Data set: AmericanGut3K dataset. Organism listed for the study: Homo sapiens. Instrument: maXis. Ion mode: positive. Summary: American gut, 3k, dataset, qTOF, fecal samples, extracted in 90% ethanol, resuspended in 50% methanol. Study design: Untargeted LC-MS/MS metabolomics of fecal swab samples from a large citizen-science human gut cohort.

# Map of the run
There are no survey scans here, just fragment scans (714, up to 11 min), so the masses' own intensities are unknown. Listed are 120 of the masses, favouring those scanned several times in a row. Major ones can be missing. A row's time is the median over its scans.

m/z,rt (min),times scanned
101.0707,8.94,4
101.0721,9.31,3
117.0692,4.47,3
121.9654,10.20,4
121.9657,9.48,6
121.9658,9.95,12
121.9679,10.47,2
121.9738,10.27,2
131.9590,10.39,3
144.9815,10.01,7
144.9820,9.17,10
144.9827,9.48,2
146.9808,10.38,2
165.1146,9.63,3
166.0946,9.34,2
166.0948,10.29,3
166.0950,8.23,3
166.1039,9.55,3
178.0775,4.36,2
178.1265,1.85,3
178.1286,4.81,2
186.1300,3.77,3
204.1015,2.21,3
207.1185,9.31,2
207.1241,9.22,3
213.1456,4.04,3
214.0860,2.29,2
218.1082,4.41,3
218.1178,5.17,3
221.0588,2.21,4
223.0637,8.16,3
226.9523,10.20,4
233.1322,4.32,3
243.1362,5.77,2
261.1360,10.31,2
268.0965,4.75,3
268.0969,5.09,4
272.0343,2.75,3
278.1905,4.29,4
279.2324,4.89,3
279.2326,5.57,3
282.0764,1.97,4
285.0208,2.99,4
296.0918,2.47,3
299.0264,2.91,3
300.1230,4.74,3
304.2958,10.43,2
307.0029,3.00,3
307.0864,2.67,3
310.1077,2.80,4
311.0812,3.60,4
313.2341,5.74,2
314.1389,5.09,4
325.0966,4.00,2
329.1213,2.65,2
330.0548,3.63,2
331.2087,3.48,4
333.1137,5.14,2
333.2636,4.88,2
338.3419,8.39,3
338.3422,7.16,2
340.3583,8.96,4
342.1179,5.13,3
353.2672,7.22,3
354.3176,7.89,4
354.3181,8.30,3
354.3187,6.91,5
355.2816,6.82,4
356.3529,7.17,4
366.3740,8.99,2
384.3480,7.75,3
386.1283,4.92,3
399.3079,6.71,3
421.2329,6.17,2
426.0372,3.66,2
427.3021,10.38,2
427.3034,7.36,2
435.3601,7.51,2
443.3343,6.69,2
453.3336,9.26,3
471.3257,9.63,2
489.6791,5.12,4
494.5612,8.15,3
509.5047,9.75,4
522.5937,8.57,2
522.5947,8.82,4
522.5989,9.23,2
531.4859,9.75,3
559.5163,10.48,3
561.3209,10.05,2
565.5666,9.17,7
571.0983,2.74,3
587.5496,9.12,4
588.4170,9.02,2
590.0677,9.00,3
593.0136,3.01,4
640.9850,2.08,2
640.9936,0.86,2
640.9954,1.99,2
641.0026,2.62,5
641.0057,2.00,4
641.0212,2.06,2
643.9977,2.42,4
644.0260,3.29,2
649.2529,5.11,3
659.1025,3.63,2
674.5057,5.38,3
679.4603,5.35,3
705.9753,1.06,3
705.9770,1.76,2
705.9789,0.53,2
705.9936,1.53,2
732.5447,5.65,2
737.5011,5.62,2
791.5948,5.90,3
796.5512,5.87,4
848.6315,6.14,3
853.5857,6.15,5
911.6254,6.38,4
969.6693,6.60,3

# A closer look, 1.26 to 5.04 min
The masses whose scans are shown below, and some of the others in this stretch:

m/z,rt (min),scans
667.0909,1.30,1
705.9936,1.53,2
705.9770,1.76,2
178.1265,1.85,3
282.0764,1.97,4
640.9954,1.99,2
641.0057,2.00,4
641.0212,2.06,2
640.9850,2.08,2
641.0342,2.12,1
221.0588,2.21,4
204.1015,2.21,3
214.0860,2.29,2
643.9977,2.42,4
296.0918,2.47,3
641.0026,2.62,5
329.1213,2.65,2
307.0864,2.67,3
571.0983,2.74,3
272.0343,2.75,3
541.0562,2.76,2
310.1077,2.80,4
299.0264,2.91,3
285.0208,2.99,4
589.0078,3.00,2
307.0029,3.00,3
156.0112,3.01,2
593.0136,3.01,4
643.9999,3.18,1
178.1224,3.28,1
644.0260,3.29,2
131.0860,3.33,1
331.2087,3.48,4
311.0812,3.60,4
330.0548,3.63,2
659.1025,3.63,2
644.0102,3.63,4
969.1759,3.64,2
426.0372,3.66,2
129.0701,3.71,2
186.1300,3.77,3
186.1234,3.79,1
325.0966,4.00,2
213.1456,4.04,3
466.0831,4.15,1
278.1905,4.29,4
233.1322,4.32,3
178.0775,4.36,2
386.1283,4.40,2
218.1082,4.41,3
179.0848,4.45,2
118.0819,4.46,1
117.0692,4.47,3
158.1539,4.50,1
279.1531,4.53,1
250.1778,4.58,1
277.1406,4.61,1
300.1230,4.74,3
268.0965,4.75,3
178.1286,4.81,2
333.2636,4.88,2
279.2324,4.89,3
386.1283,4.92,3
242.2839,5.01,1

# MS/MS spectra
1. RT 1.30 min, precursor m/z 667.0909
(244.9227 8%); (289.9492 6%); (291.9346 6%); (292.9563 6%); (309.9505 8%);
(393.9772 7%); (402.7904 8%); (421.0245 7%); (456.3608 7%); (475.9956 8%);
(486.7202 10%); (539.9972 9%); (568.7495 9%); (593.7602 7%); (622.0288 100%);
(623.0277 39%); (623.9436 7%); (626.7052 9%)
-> No formula scored well. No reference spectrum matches.

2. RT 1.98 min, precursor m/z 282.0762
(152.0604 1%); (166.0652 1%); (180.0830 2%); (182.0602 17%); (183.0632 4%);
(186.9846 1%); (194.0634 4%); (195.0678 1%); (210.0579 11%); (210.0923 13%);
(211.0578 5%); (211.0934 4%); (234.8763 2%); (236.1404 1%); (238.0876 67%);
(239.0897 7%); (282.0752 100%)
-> Best ion formula, uncertain: C16H12NO4+. This scan alone may not settle the call.

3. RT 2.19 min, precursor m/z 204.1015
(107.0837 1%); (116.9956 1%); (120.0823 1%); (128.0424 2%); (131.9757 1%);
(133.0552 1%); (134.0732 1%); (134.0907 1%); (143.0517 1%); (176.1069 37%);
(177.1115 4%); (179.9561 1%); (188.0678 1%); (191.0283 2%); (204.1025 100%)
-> Ion C12H14NO2+, likely [M+H]+ of C12H13NO2; structure open. This scan alone may not settle the call. (p = 0.80).
Annotated peaks: 204.1025 = precursor; 176.1069 = C11H14NO+ (loss of CO)

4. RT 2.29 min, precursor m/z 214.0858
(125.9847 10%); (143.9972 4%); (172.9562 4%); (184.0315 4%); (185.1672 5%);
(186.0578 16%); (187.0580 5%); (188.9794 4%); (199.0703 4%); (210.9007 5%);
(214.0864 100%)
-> Best ion formula, uncertain: C13H12NO2+. This scan alone may not settle the call.

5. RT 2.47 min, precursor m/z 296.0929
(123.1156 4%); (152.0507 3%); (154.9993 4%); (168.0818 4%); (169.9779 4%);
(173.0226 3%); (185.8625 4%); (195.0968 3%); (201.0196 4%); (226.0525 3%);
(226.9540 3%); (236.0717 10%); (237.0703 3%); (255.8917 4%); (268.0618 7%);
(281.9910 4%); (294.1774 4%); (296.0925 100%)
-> Best ion formula, uncertain: C17H14NO4+. This scan alone may not settle the call.

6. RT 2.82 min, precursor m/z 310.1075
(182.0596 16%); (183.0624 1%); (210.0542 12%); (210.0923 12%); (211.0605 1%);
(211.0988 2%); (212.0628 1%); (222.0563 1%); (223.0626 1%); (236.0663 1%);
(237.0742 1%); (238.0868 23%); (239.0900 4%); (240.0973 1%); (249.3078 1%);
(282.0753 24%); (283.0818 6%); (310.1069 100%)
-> Best ion formula, uncertain: C18H16NO4+. (p = 0.58).
Annotated peaks: 310.1069 = precursor; 283.0818 = C16H13NO4+•; 282.0753 = C16H12NO4+ (loss of C2H4); 238.0868 = C15H12NO2+ (loss of C3H4O2); 210.0923 = C14H12NO+; 210.0542 = C13H8NO2+; 182.0596 = C12H8NO+

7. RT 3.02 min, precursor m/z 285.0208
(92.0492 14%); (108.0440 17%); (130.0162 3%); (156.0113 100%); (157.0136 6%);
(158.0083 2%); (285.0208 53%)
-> C10H9ClN4O2S, seen as [M+H]+. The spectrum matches Sulfachloropyridazine, Nc1ccc(S(=O)(=O)Nc2ccc(Cl)nn2)cc1 (MSI level 2). The spectrum does not separate it from Sulfaclozine (Nc1ccc(S(=O)(=O)Nc2cncc(Cl)n2)cc1).
Annotated peaks: 285.0208 = precursor; 156.0113 = C6H6NO2S+; 130.0162 = C4H5ClN3+; 108.0440 = C6H6NO+; 92.0492 = C6H6N+

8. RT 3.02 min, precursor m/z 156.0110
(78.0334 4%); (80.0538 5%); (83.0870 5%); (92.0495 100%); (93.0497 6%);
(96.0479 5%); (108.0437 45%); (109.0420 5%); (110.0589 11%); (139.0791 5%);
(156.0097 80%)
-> Likely Sulfanilic acid, Nc1ccc(S(=O)(=O)O)cc1 (C6H7NO3S, [M+H-H2O]+). (p = 0.85).
Structure candidates for C6H7NO3S [M+H-H2O]+, most likely first: 0.85 Sulfanilic acid, Nc1ccc(S(=O)(=O)O)cc1; 0.15 not listed
Annotated peaks: 156.0097 = precursor; 108.0437 = C6H6NO+ (loss of OS); 92.0495 = C6H6N+ (loss of O2S)

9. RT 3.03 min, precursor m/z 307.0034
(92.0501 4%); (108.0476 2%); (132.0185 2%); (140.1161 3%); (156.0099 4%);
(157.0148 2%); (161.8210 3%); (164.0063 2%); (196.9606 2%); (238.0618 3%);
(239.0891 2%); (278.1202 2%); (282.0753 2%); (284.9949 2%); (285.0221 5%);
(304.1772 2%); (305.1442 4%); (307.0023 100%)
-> Elutes with scan 7, and together they fit one molecule, C10H9ClN4O2S, as [M+H]+ there and [M+Na]+ here. That would make the ion C10H9ClN4NaO2S+.

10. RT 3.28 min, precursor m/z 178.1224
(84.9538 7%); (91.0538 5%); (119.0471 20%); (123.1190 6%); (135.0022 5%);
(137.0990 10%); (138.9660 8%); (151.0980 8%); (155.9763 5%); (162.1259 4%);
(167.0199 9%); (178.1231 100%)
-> Best ion formula, uncertain: C11H16NO+.

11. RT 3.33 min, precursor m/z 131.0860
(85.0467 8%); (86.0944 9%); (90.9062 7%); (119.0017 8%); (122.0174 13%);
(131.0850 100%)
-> The ion is C10H11+. This scan alone may not settle the call.

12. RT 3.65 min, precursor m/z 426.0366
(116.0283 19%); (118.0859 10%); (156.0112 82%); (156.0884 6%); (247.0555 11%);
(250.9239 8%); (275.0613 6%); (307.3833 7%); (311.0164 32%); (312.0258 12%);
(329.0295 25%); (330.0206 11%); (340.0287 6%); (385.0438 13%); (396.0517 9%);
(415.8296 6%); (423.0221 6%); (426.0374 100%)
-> Best ion formula, uncertain: C15H16N5O4S3+. This scan alone may not settle the call. (p = 0.61).
Structure candidates for C15H15N5O4S3 [M+H]+, most likely first: 0.12 Cc1nnc(NS(=O)(=O)c2ccc(NS(=O)(=O)c3ccc(N)cc3)cc2)s1 (in silico); 0.88 not listed
Annotated peaks: 426.0374 = precursor; 250.9239 = C5H3N2O4S3+; 156.0884 = C5H10N5O+; 156.0112 = C6H6NO2S+; 116.0283 = C3H6N3S+

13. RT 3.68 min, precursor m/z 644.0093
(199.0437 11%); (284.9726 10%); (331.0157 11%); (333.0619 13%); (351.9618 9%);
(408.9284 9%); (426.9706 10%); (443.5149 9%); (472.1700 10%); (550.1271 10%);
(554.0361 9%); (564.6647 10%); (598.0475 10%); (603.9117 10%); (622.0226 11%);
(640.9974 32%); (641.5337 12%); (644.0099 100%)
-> No formula scored well. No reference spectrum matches.

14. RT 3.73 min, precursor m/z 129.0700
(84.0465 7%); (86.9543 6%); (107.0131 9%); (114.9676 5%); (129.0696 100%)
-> Best ion formula, uncertain: C10H9+.

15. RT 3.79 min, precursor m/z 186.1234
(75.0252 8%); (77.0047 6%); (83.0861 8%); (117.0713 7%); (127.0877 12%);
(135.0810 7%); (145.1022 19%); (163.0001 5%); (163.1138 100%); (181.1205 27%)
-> By mass alone: 83.0861 C6H11+. No formula scored well. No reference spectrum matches.

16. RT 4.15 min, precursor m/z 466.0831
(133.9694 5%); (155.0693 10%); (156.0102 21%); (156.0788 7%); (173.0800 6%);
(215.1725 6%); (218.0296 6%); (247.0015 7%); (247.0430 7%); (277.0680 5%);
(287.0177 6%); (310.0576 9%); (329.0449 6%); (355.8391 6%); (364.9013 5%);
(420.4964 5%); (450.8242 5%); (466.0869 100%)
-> Best ion formula, uncertain: C18H20N5O6S2+. This scan alone may not settle the call. (p = 0.57).
Structure candidates for C18H19N5O6S2 [M+H]+, most likely first: 0.12 COc1cc(NS(=O)(=O)c2ccc(NS(=O)(=O)c3ccc(N)cc3)cc2)nc(OC)n1; 0.12 COc1ncnc(NS(=O)(=O)c2ccc(NS(=O)(=O)c3ccc(N)cc3)cc2)c1OC; 0.76 not listed
Annotated peaks: 466.0869 = precursor; 247.0430 = C13H11O3S+; 173.0800 = C8H13O4+; 156.0102 = C6H6NO2S+; 155.0693 = C8H11O3+

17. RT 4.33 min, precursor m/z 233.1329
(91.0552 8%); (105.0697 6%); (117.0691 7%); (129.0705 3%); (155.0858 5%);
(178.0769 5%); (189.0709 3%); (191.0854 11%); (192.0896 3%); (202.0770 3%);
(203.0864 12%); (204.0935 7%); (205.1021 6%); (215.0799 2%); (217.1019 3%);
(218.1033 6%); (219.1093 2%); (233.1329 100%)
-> The ion is C18H17+. This scan alone may not settle the call. (p = 0.98).
Annotated peaks: 233.1329 = precursor; 217.1019 = C17H13+ (loss of CH4); 204.0935 = C16H12+•; 203.0864 = C16H11+ (loss of C2H6); 191.0854 = C15H11+ (loss of C3H6); 178.0769 = C14H10+•; 155.0858 = C12H11+ (loss of C6H6); 129.0705 = C10H9+; 117.0691 = C9H9+; 105.0697 = C8H9+

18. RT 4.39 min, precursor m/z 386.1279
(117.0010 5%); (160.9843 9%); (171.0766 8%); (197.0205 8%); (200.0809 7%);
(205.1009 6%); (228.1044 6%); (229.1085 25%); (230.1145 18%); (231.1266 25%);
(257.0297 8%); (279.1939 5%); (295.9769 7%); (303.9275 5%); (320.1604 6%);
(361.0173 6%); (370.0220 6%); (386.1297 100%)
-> Best ion formula, uncertain: C18H20N5O3S+. This scan alone may not settle the call.

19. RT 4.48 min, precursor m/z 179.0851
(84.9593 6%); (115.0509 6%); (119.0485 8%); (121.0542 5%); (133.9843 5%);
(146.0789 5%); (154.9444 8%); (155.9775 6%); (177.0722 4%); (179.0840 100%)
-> Best ion formula, uncertain: C14H11+.

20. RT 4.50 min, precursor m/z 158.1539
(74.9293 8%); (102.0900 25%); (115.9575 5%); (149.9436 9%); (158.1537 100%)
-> The ion is C9H20NO+. This scan alone may not settle the call.

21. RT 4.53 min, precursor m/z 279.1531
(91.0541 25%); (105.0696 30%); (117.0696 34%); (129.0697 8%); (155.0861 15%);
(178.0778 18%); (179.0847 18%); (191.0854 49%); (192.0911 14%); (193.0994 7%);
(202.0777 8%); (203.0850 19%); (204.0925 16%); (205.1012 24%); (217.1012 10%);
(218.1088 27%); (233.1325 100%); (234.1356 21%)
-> By mass alone: 129.0697 C10H9+, 117.0696 C9H9+, 105.0696 C8H9+, 91.0541 C7H7+. Often a marker: 91.0541 (benzyl or tropylium); isomers are possible. No formula scored well. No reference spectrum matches.

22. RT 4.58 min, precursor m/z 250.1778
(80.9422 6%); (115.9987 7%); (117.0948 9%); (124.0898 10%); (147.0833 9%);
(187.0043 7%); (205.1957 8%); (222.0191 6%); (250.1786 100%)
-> The ion is C13H25NNaO2+. Another ion of the same compound would help confirm this.

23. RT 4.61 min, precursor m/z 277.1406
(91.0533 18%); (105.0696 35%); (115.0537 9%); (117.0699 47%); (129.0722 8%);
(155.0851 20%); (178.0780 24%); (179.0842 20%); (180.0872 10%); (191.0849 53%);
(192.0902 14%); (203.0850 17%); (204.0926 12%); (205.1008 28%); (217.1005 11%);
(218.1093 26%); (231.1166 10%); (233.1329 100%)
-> The ion is C14H22NaO4+. Another ion of the same compound would help confirm this.

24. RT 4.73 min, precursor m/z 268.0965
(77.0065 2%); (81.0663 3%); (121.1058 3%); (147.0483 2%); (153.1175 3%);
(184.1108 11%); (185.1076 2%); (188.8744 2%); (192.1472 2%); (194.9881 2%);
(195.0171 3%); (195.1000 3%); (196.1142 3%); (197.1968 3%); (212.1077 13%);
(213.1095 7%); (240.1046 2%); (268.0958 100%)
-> Best ion formula, uncertain: C16H14NO3+.

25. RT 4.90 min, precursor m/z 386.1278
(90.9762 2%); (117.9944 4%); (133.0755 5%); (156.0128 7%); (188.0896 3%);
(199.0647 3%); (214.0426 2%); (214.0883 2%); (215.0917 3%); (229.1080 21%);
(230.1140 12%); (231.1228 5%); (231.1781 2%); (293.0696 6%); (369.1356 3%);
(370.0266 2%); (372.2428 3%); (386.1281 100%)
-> Ion C18H20N5O3S+, likely [M+H]+ of C18H19N5O3S; structure open. (p = 0.83).
Annotated peaks: 386.1281 = precursor; 293.0696 = C12H13N4O3S+ (loss of C6H7N); 231.1228 = C12H15N4O+; 229.1080 = C12H13N4O+; 215.0917 = C11H11N4O+; 214.0883 = C10H16NO2S+; 214.0426 = C11H8N3S+; 199.0647 = C7H11N4OS+; 133.0755 = C8H9N2+

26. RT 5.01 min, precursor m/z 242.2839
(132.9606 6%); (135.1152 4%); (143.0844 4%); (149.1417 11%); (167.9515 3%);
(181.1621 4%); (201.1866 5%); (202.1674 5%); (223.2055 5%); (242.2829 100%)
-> Best ion formula, uncertain: C16H36N+.

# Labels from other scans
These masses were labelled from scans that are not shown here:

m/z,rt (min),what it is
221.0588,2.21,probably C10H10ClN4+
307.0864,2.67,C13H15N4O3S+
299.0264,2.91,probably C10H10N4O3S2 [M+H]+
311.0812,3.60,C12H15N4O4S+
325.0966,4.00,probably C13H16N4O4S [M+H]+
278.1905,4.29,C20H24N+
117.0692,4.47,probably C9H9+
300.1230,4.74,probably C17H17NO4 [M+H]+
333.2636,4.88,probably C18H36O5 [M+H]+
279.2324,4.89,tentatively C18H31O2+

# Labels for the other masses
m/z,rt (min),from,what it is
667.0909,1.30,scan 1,unlabelled
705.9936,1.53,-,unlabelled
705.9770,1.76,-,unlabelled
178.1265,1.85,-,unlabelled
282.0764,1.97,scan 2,tentatively C16H12NO4+
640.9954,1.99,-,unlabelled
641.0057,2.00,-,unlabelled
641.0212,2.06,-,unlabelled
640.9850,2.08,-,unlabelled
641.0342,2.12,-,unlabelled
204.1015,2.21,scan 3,probably C12H13NO2 [M+H]+
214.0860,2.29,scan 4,tentatively C13H12NO2+
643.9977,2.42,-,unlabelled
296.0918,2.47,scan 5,tentatively C17H14NO4+
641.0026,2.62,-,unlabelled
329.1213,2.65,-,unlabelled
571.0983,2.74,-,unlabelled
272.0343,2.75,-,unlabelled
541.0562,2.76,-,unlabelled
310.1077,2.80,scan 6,tentatively C18H16NO4+
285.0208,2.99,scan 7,"putatively Sulfachloropyridazine or an isomer, C10H9ClN4O2S [M+H]+, often an added standard"
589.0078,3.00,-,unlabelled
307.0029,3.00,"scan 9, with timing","probably [M+Na]+ of the molecule that gives 285.0208 (putatively Sulfachloropyridazine or an isomer), often an added standard"
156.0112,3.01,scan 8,"likely Sulfanilic acid, C6H7NO3S [M+H-H2O]+, usually a lab contaminant"
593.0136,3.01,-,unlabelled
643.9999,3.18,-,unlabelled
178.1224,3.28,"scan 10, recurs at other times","tentatively C11H16NO+ (perhaps background, or a peak's tail)"
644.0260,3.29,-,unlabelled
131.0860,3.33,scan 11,probably C10H11+
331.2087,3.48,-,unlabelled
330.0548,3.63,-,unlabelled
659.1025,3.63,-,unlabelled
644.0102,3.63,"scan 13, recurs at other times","unlabelled (perhaps background, or a peak's tail)"
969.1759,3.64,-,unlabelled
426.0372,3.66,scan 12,tentatively C15H16N5O4S3+
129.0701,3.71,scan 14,tentatively C10H9+
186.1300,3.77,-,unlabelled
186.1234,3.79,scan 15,unlabelled
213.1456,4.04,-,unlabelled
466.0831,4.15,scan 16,tentatively C18H20N5O6S2+
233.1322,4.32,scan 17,probably C18H17+
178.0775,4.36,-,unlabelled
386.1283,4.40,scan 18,tentatively C18H20N5O3S+
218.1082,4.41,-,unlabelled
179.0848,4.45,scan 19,tentatively C14H11+
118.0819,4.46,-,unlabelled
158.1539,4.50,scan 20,probably C9H20NO+
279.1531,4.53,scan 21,unlabelled
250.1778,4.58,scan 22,probably C13H25NNaO2+
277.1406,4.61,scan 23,probably C14H22NaO4+
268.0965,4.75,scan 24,tentatively C16H14NO3+
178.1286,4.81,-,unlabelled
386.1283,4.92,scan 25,probably C18H19N5O3S [M+H]+
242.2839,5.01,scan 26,tentatively C16H36N+

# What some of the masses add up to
- At 2.99 min, 2 masses probably come from one molecule, putatively Sulfachloropyridazine or an isomer (C10H9ClN4O2S), often an added standard: 285.0208 [M+H]+ and 307.0029 [M+Na]+.